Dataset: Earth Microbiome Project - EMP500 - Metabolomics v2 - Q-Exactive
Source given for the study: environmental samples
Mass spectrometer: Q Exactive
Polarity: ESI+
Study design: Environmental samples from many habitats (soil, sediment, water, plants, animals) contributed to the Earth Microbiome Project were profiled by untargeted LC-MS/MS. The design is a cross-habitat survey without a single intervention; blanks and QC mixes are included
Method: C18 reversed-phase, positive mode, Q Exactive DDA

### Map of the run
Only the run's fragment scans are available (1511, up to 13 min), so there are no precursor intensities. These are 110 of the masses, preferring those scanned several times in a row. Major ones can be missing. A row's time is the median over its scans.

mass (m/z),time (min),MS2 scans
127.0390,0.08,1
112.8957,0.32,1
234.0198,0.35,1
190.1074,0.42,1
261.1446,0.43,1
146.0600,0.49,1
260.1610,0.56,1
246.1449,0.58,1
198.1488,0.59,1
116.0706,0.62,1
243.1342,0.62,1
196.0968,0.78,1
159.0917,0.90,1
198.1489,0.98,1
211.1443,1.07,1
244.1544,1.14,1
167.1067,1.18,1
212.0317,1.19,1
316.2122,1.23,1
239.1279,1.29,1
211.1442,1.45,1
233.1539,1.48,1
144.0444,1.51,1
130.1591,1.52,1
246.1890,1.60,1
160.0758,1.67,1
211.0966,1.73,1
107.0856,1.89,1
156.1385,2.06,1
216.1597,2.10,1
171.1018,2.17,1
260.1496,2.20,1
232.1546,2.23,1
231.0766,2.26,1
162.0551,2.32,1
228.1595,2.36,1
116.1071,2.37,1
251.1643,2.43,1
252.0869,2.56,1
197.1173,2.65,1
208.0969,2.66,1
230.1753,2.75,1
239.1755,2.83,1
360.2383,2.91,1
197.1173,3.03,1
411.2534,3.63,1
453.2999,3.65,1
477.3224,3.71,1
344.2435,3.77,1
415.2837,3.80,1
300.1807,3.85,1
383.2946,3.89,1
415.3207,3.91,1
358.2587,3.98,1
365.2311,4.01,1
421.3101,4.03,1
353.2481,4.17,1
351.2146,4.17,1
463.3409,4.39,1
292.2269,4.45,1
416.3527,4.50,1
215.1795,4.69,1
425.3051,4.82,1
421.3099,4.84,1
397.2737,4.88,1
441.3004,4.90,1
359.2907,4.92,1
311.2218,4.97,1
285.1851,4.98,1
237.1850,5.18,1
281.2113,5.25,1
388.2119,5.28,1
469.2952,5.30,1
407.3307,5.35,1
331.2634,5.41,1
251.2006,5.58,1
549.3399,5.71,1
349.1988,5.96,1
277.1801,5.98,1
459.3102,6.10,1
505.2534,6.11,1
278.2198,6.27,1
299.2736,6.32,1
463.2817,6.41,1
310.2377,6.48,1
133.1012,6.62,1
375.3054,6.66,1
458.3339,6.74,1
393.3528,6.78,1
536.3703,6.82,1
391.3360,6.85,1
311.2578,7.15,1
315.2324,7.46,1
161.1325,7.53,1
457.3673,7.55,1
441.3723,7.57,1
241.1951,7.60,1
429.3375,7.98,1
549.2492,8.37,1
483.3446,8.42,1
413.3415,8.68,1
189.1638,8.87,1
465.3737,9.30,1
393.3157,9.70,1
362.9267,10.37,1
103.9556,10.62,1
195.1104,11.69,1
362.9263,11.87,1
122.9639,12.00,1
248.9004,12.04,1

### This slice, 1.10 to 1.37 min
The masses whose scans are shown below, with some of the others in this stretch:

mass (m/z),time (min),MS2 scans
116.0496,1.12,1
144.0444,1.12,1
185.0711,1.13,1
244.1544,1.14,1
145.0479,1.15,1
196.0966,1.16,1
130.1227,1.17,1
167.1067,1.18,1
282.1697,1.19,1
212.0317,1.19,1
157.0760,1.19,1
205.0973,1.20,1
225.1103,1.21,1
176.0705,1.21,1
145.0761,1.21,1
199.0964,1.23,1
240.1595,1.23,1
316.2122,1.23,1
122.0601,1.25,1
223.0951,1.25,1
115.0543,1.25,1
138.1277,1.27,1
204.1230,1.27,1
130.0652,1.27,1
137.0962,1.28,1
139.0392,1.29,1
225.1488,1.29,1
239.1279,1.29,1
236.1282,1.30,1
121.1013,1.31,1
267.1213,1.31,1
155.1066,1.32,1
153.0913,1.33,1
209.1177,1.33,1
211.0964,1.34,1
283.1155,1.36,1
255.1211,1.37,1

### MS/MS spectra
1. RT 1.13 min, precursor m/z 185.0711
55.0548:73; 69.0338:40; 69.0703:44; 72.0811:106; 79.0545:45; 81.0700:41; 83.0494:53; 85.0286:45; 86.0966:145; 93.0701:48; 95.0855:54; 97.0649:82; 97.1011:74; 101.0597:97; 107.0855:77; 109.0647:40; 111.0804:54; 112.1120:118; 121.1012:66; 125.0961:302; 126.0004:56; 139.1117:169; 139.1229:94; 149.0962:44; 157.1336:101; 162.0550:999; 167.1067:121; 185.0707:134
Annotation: The ion is C11H9N2O+. This ion alone may not settle the call. Some main peaks are unassigned, so the spectrum may be mixed.

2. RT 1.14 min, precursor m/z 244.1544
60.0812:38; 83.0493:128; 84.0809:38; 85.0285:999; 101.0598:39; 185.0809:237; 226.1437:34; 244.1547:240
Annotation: [M]+ of CAR 5:1, C12H22NO4; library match, given at the level the spectrum supports. Class: acylcarnitine.
Fragment ions: m/z 244.1547 precursor; m/z 185.0809 C9H13O4+ (loss of C3H9N); m/z 101.0598 C5H9O2+ (loss of C7H13NO2); m/z 85.0285 C4H5O2+ (loss of C8H17NO2); m/z 83.0493 C5H7O+ (loss of C7H15NO3); m/z 60.0812 C3H10N+ (loss of C9H12O4)

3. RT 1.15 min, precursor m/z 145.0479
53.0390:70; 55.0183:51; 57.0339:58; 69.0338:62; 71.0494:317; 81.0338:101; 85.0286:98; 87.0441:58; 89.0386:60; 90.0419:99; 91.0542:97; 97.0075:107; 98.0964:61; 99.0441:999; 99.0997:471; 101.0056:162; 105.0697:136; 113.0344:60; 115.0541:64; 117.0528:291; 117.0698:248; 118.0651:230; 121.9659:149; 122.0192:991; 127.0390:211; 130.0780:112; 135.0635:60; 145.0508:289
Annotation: The ion is C6H9O4+.

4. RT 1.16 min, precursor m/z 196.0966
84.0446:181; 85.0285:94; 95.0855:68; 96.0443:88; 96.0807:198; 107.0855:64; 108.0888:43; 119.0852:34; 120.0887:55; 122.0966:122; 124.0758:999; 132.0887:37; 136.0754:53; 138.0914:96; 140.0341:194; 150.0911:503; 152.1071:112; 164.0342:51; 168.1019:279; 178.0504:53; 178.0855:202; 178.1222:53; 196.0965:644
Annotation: The ion is C10H14NO3+.
Fragment ions: m/z 196.0965 precursor; m/z 178.0855 C10H12NO2+ (loss of H2O); m/z 168.1019 C9H14NO2+ (loss of CO); m/z 152.1071 C9H14NO+ (loss of CO2); m/z 150.0911 C9H12NO+ (loss of CH2O2); m/z 140.0341 C6H6NO3+ (loss of C4H8); m/z 138.0914 C8H12NO+ (loss of C2H2O2); m/z 136.0754 C8H10NO+ (loss of C2H4O2); m/z 124.0758 C7H10NO+ (loss of C3H4O2); m/z 122.0966 C8H12N+ (loss of C2H2O3); m/z 107.0855 C8H11+ (loss of C2H3NO3); m/z 96.0807 C6H10N+ (loss of C4H4O3); m/z 96.0443 C5H6NO+ (loss of C5H8O2); m/z 95.0855 C7H11+ (loss of C3H3NO3); m/z 85.0285 C4H5O2+ (loss of C6H9NO); m/z 84.0446 C4H6NO+ (loss of C6H8O2)

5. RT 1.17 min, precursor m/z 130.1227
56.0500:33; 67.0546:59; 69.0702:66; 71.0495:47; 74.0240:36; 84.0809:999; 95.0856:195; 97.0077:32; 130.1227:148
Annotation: The ion is C7H16NO+.
Fragment ions: m/z 130.1227 precursor; m/z 95.0856 C7H11+ (loss of H2O + NH3); m/z 84.0809 C5H10N+ (loss of C2H6O); m/z 71.0495 C4H7O+ (loss of C3H9N); m/z 69.0702 C5H9+ (loss of C2H7NO); m/z 67.0546 C5H7+

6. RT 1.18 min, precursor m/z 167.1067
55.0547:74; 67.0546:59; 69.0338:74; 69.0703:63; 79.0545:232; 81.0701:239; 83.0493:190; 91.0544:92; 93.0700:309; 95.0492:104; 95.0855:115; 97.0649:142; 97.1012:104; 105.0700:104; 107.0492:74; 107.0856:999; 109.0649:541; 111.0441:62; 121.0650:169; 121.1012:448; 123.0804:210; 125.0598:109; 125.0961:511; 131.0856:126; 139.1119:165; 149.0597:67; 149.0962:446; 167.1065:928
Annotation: The ion is C10H15O2+.
Fragment ions: m/z 167.1065 precursor; m/z 149.0962 C10H13O+ (loss of H2O); m/z 139.1119 C9H15O+ (loss of CO); m/z 125.0961 C8H13O+ (loss of C2H2O); m/z 125.0598 C7H9O2+ (loss of C3H6); m/z 123.0804 C8H11O+ (loss of C2H4O); m/z 121.0650 C8H9O+ (loss of C2H6O); m/z 111.0441 C6H7O2+ (loss of C4H8); m/z 109.0649 C7H9O+ (loss of C3H6O); m/z 107.0856 C8H11+ (loss of C2H4O2); m/z 107.0492 C7H7O+ (loss of C3H8O); m/z 105.0700 C8H9+ (loss of C2H6O2); m/z 97.1012 C7H13+ (loss of C3H2O2); m/z 97.0649 C6H9O+ (loss of C4H6O); m/z 95.0855 C7H11+ (loss of C3H4O2); m/z 95.0492 C6H7O+ (loss of C4H8O); m/z 93.0700 C7H9+ (loss of C3H6O2); m/z 91.0544 C7H7+ (loss of C3H8O2); m/z 83.0493 C5H7O+ (loss of C5H8O); m/z 81.0701 C6H9+ (loss of C4H6O2); m/z 79.0545 C6H7+ (loss of C4H8O2); m/z 69.0703 C5H9+ (loss of C5H6O2); m/z 69.0338 C4H5O+ (loss of C6H10O); m/z 67.0546 C5H7+ (loss of C5H8O2); m/z 55.0547 C4H7+ (loss of C6H8O2)

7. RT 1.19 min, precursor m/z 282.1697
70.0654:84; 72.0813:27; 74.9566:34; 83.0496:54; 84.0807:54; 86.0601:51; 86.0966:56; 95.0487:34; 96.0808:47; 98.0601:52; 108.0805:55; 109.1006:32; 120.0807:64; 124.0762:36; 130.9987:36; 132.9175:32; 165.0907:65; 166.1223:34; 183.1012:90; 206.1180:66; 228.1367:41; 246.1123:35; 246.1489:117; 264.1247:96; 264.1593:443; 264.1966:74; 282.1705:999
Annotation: Ion C15H24NO4+, likely [M+H]+ of C15H23NO4; structure open.
Candidates for C15H23NO4 [M+H]+, with the chance of each: ethyl 4-[bis(2-hydroxypropyl)amino]benzoate, CCOC(=O)c1ccc(N(CC(C)O)CC(C)O)cc1: 7%; 11-azaartemisinin, CC1CCC2C(C)C(O)=NC3OC4(C)CCC1C32OO4: 5%; not listed: 88%
Fragment ions: m/z 282.1705 precursor; m/z 264.1593 C15H22NO3+ (loss of H2O); m/z 246.1489 C15H20NO2+ (loss of 2 H2O); m/z 206.1180 C12H16NO2+ (loss of C3H8O2); m/z 183.1012 C10H15O3+ (loss of C5H9NO); m/z 166.1223 C10H16NO+ (loss of C5H8O3); m/z 165.0907 C10H13O2+ (loss of C5H11NO2); m/z 124.0762 C7H10NO+ (loss of C8H14O3); m/z 120.0807 C8H10N+ (loss of C7H14O4); m/z 109.1006 C8H13+ (loss of C7H11NO4); m/z 108.0805 C7H10N+ (loss of C8H14O4); m/z 98.0601 C5H8NO+ (loss of C10H16O3); m/z 96.0808 C6H10N+ (loss of C9H14O4); m/z 95.0487 C6H7O+ (loss of C9H17NO3); m/z 86.0966 C5H12N+ (loss of C10H12O4); m/z 86.0601 C4H8NO+ (loss of C11H16O3); m/z 84.0807 C5H10N+ (loss of C10H14O4); m/z 83.0496 C5H7O+ (loss of C10H17NO3); m/z 72.0813 C4H10N+; m/z 70.0654 C4H8N+

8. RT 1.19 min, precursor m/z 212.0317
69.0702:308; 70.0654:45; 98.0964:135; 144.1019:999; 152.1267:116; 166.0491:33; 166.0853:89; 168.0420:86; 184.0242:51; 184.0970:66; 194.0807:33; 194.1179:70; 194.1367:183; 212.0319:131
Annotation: Best ion formula, uncertain: C10H7NNaO3+. This ion alone may not settle the call. Some main peaks are unassigned, so the spectrum may be mixed.

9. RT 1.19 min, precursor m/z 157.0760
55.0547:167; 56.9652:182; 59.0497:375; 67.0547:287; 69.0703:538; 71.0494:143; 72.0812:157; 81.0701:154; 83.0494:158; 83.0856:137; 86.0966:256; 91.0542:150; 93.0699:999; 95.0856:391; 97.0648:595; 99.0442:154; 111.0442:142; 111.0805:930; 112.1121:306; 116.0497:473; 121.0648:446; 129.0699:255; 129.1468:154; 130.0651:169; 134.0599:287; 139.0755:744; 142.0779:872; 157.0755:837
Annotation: The ion is C10H9N2+. A better scan would help confirm this.

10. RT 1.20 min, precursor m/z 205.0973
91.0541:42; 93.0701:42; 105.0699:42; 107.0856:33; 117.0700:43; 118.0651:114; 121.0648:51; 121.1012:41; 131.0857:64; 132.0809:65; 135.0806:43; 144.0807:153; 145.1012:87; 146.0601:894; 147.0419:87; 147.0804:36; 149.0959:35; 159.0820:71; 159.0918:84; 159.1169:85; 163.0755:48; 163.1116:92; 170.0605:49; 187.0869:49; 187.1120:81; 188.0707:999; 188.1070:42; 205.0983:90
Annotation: C11H12N2O2, [M+H]+: Tryptophan or an isomer (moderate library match). NC(Cc1c[nH]c2ccccc12)C(=O)O Ambiguous: O=C(O)CNCc1c[nH]c2ccccc12 fits too. Class: Organoheterocyclic compounds / Indoles and derivatives.
Fragment ions: m/z 205.0983 precursor; m/z 188.0707 C11H10NO2+ (loss of NH3); m/z 170.0605 C11H8NO+ (loss of H2O + NH3); m/z 159.0918 C10H11N2+ (loss of CH2O2); m/z 146.0601 C9H8NO+ (loss of C2H5NO); m/z 144.0807 C10H10N+ (loss of CH3NO2); m/z 132.0809 C9H10N+ (loss of C2H3NO2); m/z 118.0651 C8H8N+ (loss of C3H5NO2)

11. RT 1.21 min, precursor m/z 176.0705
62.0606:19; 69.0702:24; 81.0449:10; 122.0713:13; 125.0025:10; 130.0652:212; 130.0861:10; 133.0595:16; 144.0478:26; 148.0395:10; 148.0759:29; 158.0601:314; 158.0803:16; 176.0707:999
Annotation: Ion C10H10NO2+, likely [M+H]+ of C10H9NO2; structure open.
Fragment ions: m/z 176.0707 precursor; m/z 158.0601 C10H8NO+ (loss of H2O); m/z 148.0759 C9H10NO+ (loss of CO); m/z 130.0652 C9H8N+ (loss of CH2O2)

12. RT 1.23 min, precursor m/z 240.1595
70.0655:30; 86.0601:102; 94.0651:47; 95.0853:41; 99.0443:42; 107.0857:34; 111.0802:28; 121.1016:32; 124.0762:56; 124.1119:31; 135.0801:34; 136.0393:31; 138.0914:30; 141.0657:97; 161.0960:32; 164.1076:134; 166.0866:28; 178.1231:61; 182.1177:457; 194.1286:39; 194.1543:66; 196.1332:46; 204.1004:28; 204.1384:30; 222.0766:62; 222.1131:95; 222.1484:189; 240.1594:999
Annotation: Ion C13H22NO3+, likely [M+H]+ of C13H21NO3; structure open.
Candidates for C13H21NO3 [M+H]+, with the chance of each: CC(NC(C)CO)=C1C(=O)CC(C)(C)CC1=O: 9%; CC(=NCCCO)C1=C(O)CC(C)(C)CC1=O: 8%; CC(=NCC(C)O)C1=C(O)CC(C)(C)CC1=O: 5%; not listed: 78%
Fragment ions: m/z 240.1594 precursor; m/z 222.1484 C13H20NO2+ (loss of H2O); m/z 204.1384 C13H18NO+ (loss of 2 H2O); m/z 196.1332 C11H18NO2+ (loss of C2H4O); m/z 194.1543 C12H20NO+ (loss of CH2O2); m/z 182.1177 C10H16NO2+ (loss of C3H6O); m/z 178.1231 C11H16NO+ (loss of C2H6O2); m/z 166.0866 C9H12NO2+ (loss of C4H10O); m/z 164.1076 C10H14NO+ (loss of C3H8O2); m/z 161.0960 C11H13O+; m/z 138.0914 C8H12NO+ (loss of C5H10O2); m/z 135.0801 C9H11O+ (loss of C4H11NO2); m/z 124.1119 C8H14N+ (loss of C5H8O3); m/z 124.0762 C7H10NO+ (loss of C6H12O2); m/z 111.0802 C7H11O+ (loss of C6H11NO2); m/z 107.0857 C8H11+ (loss of C5H11NO3); m/z 99.0443 C5H7O2+ (loss of C8H15NO); m/z 95.0853 C7H11+ (loss of C6H11NO3); m/z 94.0651 C6H8N+ (loss of C7H14O3); m/z 86.0601 C4H8NO+ (loss of C9H14O2); m/z 70.0655 C4H8N+ (loss of C9H14O3)

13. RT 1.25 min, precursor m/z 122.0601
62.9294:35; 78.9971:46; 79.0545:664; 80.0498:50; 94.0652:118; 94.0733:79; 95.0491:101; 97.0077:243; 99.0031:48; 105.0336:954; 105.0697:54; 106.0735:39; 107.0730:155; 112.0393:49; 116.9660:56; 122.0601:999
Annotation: Tentatively Benzamide, NC(=O)c1ccccc1 or a related isomer (C7H7NO, [M+H]+).
Candidates for C7H7NO [M+H]+, with the chance of each: Benzamide, NC(=O)c1ccccc1: 22%; 4-azatricyclo[3.3.0.02,8]oct-6-en-3-one, O=C1NC2C=CC3C1C23: 7%; not listed: 71%
Fragment ions: m/z 122.0601 precursor; m/z 105.0336 C7H5O+ (loss of NH3); m/z 95.0491 C6H7O+ (loss of HCN); m/z 94.0652 C6H8N+ (loss of CO); m/z 80.0498 C5H6N+ (loss of C2H2O); m/z 79.0545 C6H7+ (loss of HNCO)

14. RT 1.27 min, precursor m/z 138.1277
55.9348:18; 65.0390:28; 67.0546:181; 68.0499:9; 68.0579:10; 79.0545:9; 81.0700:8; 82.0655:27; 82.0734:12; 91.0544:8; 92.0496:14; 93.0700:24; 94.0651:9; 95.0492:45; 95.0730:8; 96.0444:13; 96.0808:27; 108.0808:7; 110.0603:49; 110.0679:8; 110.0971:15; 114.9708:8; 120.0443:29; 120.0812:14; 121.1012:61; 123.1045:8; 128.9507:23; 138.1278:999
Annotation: The ion is C9H16N+.
Fragment ions: m/z 138.1278 precursor; m/z 110.0971 C7H12N+ (loss of C2H4); m/z 108.0808 C7H10N+ (loss of C2H6); m/z 96.0808 C6H10N+ (loss of C3H6); m/z 94.0651 C6H8N+ (loss of C3H8); m/z 93.0700 C7H9+ (loss of C2H7N); m/z 82.0655 C5H8N+ (loss of C4H8); m/z 81.0700 C6H9+ (loss of C3H7N); m/z 79.0545 C6H7+ (loss of C3H9N); m/z 68.0499 C4H6N+ (loss of C5H10); m/z 67.0546 C5H7+ (loss of C4H9N); m/z 65.0390 C5H5+ (loss of C4H11N)

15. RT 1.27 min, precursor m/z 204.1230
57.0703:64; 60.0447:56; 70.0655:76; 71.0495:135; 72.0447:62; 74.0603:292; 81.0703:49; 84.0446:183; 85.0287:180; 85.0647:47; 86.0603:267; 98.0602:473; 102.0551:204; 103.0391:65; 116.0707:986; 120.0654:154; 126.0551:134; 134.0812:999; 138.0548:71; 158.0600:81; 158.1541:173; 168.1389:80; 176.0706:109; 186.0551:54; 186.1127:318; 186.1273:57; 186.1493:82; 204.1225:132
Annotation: The ion is C9H18NO4+.
Fragment ions: m/z 204.1225 precursor; m/z 186.1127 C9H16NO3+ (loss of H2O); m/z 138.0548 C7H8NO2+; m/z 134.0812 C5H12NO3+ (loss of C4H6O); m/z 126.0551 C6H8NO2+; m/z 120.0654 C4H10NO3+ (loss of C5H8O); m/z 116.0707 C5H10NO2+ (loss of C4H8O2); m/z 103.0391 C4H7O3+ (loss of C5H11NO); m/z 102.0551 C4H8NO2+ (loss of C5H10O2); m/z 98.0602 C5H8NO+ (loss of C4H10O3); m/z 86.0603 C4H8NO+ (loss of C5H10O3); m/z 85.0647 C5H9O+ (loss of C4H9NO3); m/z 85.0287 C4H5O2+ (loss of C5H13NO2); m/z 84.0446 C4H6NO+ (loss of C5H12O3); m/z 81.0703 C6H9+ (loss of C3H9NO4); m/z 74.0603 C3H8NO+ (loss of C6H10O3); m/z 72.0447 C3H6NO+ (loss of C6H12O3); m/z 71.0495 C4H7O+ (loss of C5H11NO3); m/z 70.0655 C4H8N+ (loss of C5H10O4); m/z 60.0447 C2H6NO+ (loss of C7H12O3); m/z 57.0703 C4H9+ (loss of C5H9NO4)

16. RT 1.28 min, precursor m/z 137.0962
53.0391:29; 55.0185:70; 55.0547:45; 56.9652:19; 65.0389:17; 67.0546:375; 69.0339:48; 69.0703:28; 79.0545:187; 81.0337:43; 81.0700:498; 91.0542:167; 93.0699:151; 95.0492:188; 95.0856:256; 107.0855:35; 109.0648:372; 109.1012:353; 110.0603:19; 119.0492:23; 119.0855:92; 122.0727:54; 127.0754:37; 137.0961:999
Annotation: The ion is C9H13O+.
Fragment ions: m/z 137.0961 precursor; m/z 122.0727 C8H10O+•; m/z 119.0855 C9H11+ (loss of H2O); m/z 109.1012 C8H13+ (loss of CO); m/z 109.0648 C7H9O+ (loss of C2H4); m/z 107.0855 C8H11+ (loss of CH2O); m/z 95.0856 C7H11+ (loss of C2H2O); m/z 95.0492 C6H7O+ (loss of C3H6); m/z 93.0699 C7H9+ (loss of C2H4O); m/z 91.0542 C7H7+ (loss of C2H6O); m/z 81.0700 C6H9+ (loss of C3H4O); m/z 81.0337 C5H5O+ (loss of C4H8); m/z 79.0545 C6H7+ (loss of C3H6O); m/z 69.0703 C5H9+ (loss of C4H4O); m/z 69.0339 C4H5O+ (loss of C5H8); m/z 67.0546 C5H7+ (loss of C4H6O); m/z 55.0547 C4H7+ (loss of C5H6O); m/z 55.0185 C3H3O+ (loss of C6H10); m/z 53.0391 C4H5+ (loss of C5H8O)

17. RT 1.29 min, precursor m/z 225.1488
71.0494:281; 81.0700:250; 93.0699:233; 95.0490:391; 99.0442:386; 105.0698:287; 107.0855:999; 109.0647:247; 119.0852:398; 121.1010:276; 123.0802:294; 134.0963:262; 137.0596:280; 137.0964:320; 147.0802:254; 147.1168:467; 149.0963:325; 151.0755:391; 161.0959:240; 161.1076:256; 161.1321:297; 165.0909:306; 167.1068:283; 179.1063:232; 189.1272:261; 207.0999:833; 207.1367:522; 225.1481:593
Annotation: Ion C13H21O3+, likely [M+H]+ of C13H20O3; structure open.
Fragment ions: m/z 225.1481 precursor; m/z 189.1272 C13H17O+ (loss of 2 H2O); m/z 179.1063 C11H15O2+ (loss of C2H6O); m/z 167.1068 C10H15O2+ (loss of C3H6O); m/z 165.0909 C10H13O2+ (loss of C3H8O); m/z 161.0959 C11H13O+; m/z 151.0755 C9H11O2+ (loss of C4H10O); m/z 149.0963 C10H13O+ (loss of C3H8O2); m/z 147.0802 C10H11O+; m/z 137.0964 C9H13O+ (loss of C4H8O2); m/z 137.0596 C8H9O2+ (loss of C5H12O); m/z 123.0802 C8H11O+ (loss of C5H10O2); m/z 119.0852 C9H11+ (loss of C4H10O3); m/z 109.0647 C7H9O+ (loss of C6H12O2); m/z 107.0855 C8H11+ (loss of C5H10O3); m/z 105.0698 C8H9+ (loss of C5H12O3); m/z 99.0442 C5H7O2+ (loss of C8H14O); m/z 95.0490 C6H7O+ (loss of C7H14O2); m/z 93.0699 C7H9+ (loss of C6H12O3); m/z 81.0700 C6H9+ (loss of C7H12O3); m/z 71.0494 C4H7O+ (loss of C9H14O2)

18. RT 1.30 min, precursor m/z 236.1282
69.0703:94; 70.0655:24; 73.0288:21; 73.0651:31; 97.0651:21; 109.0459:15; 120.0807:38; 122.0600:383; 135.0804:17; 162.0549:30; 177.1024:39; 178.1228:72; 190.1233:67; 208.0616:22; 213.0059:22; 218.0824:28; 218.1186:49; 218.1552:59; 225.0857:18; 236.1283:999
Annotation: Ion C13H18NO3+, likely [M+H]+ of C13H17NO3; structure open.
Candidates for C13H17NO3 [M+H]+, with the chance of each: CC(C)CC(N=Cc1ccccc1O)C(=O)O: 14%; CCC(C)C(N=Cc1ccccc1O)C(=O)O: 6%; not listed: 80%
Fragment ions: m/z 236.1283 precursor; m/z 218.1186 C13H16NO2+ (loss of H2O); m/z 190.1233 C12H16NO+ (loss of CH2O2); m/z 178.1228 C11H16NO+ (loss of C2H2O2); m/z 162.0549 C9H8NO2+ (loss of C4H10O); m/z 135.0804 C9H11O+ (loss of C4H7NO2); m/z 122.0600 C7H8NO+ (loss of C6H10O2); m/z 120.0807 C8H10N+ (loss of C5H8O3); m/z 97.0651 C6H9O+ (loss of C7H9NO2); m/z 73.0651 C4H9O+ (loss of C9H9NO2); m/z 73.0288 C3H5O2+ (loss of C10H13NO); m/z 70.0655 C4H8N+ (loss of C9H10O3); m/z 69.0703 C5H9+ (loss of C8H9NO3)

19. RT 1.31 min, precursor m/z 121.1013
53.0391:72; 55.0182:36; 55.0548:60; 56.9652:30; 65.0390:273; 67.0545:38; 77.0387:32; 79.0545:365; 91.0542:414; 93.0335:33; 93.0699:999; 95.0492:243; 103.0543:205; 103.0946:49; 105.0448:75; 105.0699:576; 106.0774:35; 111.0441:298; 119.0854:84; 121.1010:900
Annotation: The ion is C9H13+.
Candidates for C9H14O [M+H-H2O]+, with the chance of each: 2-methylocta-3,5,7-trien-2-ol, C=CC=CC=CC(C)(C)O: 10%; nona-3,5,7-trien-2-ol, CC=CC=CC=CC(C)O: 9%; 2,6-dimethylhept-5-en-3-yn-2-ol, CC(C)=CC#CC(C)(C)O: 4%; not listed: 77%
Fragment ions: m/z 105.0699 C8H9+ (loss of CH4); m/z 93.0699 C7H9+ (loss of C2H4); m/z 91.0542 C7H7+ (loss of C2H6); m/z 79.0545 C6H7+ (loss of C3H6); m/z 65.0390 C5H5+ (loss of C4H8); m/z 55.0548 C4H7+ (loss of C5H6); m/z 53.0391 C4H5+ (loss of C5H8)

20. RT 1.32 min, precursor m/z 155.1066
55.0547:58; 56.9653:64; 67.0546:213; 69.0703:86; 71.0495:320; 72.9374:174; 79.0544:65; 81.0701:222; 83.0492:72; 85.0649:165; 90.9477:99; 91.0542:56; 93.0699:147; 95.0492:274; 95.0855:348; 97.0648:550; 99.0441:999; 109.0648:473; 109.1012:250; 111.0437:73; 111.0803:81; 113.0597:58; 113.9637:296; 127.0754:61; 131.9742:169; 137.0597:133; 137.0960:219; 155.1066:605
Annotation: Ion C9H15O2+, likely [M+H]+ of C9H14O2; structure open.
Fragment ions: m/z 155.1066 precursor; m/z 137.0960 C9H13O+ (loss of H2O); m/z 127.0754 C7H11O2+ (loss of C2H4); m/z 113.0597 C6H9O2+ (loss of C3H6); m/z 111.0803 C7H11O+ (loss of C2H4O); m/z 111.0437 C6H7O2+ (loss of C3H8); m/z 109.1012 C8H13+ (loss of CH2O2); m/z 109.0648 C7H9O+ (loss of C2H6O); m/z 99.0441 C5H7O2+ (loss of C4H8); m/z 97.0648 C6H9O+ (loss of C3H6O); m/z 95.0855 C7H11+ (loss of C2H4O2); m/z 95.0492 C6H7O+ (loss of C3H8O); m/z 93.0699 C7H9+ (loss of C2H6O2); m/z 91.0542 C7H7+; m/z 85.0649 C5H9O+ (loss of C4H6O); m/z 83.0492 C5H7O+ (loss of C4H8O); m/z 81.0701 C6H9+ (loss of C3H6O2); m/z 79.0544 C6H7+ (loss of C3H8O2); m/z 71.0495 C4H7O+ (loss of C5H8O); m/z 69.0703 C5H9+ (loss of C4H6O2); m/z 67.0546 C5H7+ (loss of C4H8O2); m/z 55.0547 C4H7+ (loss of C5H8O2)

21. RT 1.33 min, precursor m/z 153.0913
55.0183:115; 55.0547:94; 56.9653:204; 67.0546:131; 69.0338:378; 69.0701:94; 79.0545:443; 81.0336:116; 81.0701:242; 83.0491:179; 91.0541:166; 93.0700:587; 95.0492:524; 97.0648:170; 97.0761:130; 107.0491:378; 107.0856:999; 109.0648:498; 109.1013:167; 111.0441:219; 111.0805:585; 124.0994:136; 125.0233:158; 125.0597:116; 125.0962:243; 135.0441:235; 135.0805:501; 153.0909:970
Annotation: The ion is C9H13O2+.
Fragment ions: m/z 153.0909 precursor; m/z 135.0805 C9H11O+ (loss of H2O); m/z 125.0962 C8H13O+ (loss of CO); m/z 125.0597 C7H9O2+ (loss of C2H4); m/z 111.0805 C7H11O+ (loss of C2H2O); m/z 111.0441 C6H7O2+ (loss of C3H6); m/z 109.1013 C8H13+ (loss of CO2); m/z 109.0648 C7H9O+ (loss of C2H4O); m/z 107.0856 C8H11+ (loss of CH2O2); m/z 107.0491 C7H7O+ (loss of C2H6O); m/z 97.0648 C6H9O+ (loss of C3H4O); m/z 95.0492 C6H7O+ (loss of C3H6O); m/z 93.0700 C7H9+ (loss of C2H4O2); m/z 91.0541 C7H7+ (loss of C2H6O2); m/z 83.0491 C5H7O+ (loss of C4H6O); m/z 81.0701 C6H9+ (loss of C3H4O2); m/z 81.0336 C5H5O+ (loss of C4H8O); m/z 79.0545 C6H7+ (loss of C3H6O2); m/z 69.0701 C5H9+ (loss of C4H4O2); m/z 69.0338 C4H5O+ (loss of C5H8O); m/z 67.0546 C5H7+ (loss of C4H6O2); m/z 55.0547 C4H7+ (loss of C5H6O2); m/z 55.0183 C3H3O+ (loss of C6H10O)

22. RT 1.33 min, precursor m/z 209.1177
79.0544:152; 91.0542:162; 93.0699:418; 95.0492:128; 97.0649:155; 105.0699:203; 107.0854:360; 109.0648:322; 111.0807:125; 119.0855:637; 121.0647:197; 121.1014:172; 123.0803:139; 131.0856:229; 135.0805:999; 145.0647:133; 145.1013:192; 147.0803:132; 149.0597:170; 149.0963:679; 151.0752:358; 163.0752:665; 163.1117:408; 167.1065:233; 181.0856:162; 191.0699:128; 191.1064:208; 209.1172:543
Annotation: The ion is C12H17O3+.
Fragment ions: m/z 209.1172 precursor; m/z 191.1064 C12H15O2+ (loss of H2O); m/z 181.0856 C10H13O3+ (loss of C2H4); m/z 167.1065 C10H15O2+ (loss of C2H2O); m/z 163.1117 C11H15O+ (loss of CH2O2); m/z 163.0752 C10H11O2+ (loss of C2H6O); m/z 151.0752 C9H11O2+ (loss of C3H6O); m/z 149.0963 C10H13O+ (loss of C2H4O2); m/z 149.0597 C9H9O2+ (loss of C3H8O); m/z 147.0803 C10H11O+ (loss of C2H6O2); m/z 145.0647 C10H9O+; m/z 135.0805 C9H11O+ (loss of C3H6O2); m/z 123.0803 C8H11O+ (loss of C4H6O2); m/z 121.0647 C8H9O+ (loss of C4H8O2); m/z 119.0855 C9H11+ (loss of C3H6O3); m/z 111.0807 C7H11O+ (loss of C5H6O2); m/z 109.0648 C7H9O+ (loss of C5H8O2); m/z 107.0854 C8H11+ (loss of C4H6O3); m/z 105.0699 C8H9+ (loss of C4H8O3); m/z 97.0649 C6H9O+ (loss of C6H8O2); m/z 95.0492 C6H7O+ (loss of C6H10O2); m/z 93.0699 C7H9+ (loss of C5H8O3); m/z 91.0542 C7H7+ (loss of C5H10O3); m/z 79.0544 C6H7+ (loss of C6H10O3)

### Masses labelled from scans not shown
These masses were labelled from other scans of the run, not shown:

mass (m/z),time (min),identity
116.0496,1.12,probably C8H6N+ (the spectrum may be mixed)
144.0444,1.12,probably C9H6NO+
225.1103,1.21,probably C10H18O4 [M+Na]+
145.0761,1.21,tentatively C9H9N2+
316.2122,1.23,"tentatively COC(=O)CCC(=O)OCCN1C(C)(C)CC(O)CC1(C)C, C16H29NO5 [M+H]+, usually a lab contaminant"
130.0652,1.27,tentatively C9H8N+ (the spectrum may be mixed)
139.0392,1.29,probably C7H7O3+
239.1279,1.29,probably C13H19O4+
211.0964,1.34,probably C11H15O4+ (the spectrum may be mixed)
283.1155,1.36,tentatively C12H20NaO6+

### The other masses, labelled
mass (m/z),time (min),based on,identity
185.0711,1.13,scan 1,probably C11H9N2O+ (the spectrum may be mixed)
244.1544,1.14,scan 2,"putatively CAR 5:1, C12H22NO4 [M]+"
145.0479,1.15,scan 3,probably C6H9O4+
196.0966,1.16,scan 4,C10H14NO3+
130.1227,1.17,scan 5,C7H16NO+
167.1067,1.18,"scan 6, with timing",probably [M+H-2H2O]+ of the molecule that gives 225.1103 (C10H18O4)
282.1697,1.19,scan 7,probably C15H23NO4 [M+H]+
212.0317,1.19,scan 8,tentatively C10H7NNaO3+ (the spectrum may be mixed)
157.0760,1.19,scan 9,probably C10H9N2+
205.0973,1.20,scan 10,"tentatively Tryptophan or an isomer, C11H12N2O2 [M+H]+"
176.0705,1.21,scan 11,probably C10H9NO2 [M+H]+
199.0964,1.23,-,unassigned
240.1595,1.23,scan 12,probably C13H21NO3 [M+H]+
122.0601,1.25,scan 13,"tentatively Benzamide or an isomer, C7H7NO [M+H]+"
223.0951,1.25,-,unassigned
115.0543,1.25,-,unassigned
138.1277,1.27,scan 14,C9H16N+
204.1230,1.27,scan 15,C9H18NO4+
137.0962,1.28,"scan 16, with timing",probably [M+H-H2O]+ of the molecule that gives 155.1066 (C9H14O2)
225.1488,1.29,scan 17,probably C13H20O3 [M+H]+
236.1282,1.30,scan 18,probably C13H17NO3 [M+H]+
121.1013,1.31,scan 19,C9H13+
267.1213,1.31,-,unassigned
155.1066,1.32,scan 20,probably C9H14O2 [M+H]+
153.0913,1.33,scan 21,C9H13O2+
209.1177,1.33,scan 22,C12H17O3+
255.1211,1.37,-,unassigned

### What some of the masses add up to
- At 1.21 min, 2 masses probably come from one molecule, C10H18O4: 225.1103 [M+Na]+ and 167.1067 [M+H-2H2O]+.
- At 1.32 min, 2 masses probably come from one molecule, C9H14O2: 155.1066 [M+H]+ and 137.0962 [M+H-H2O]+.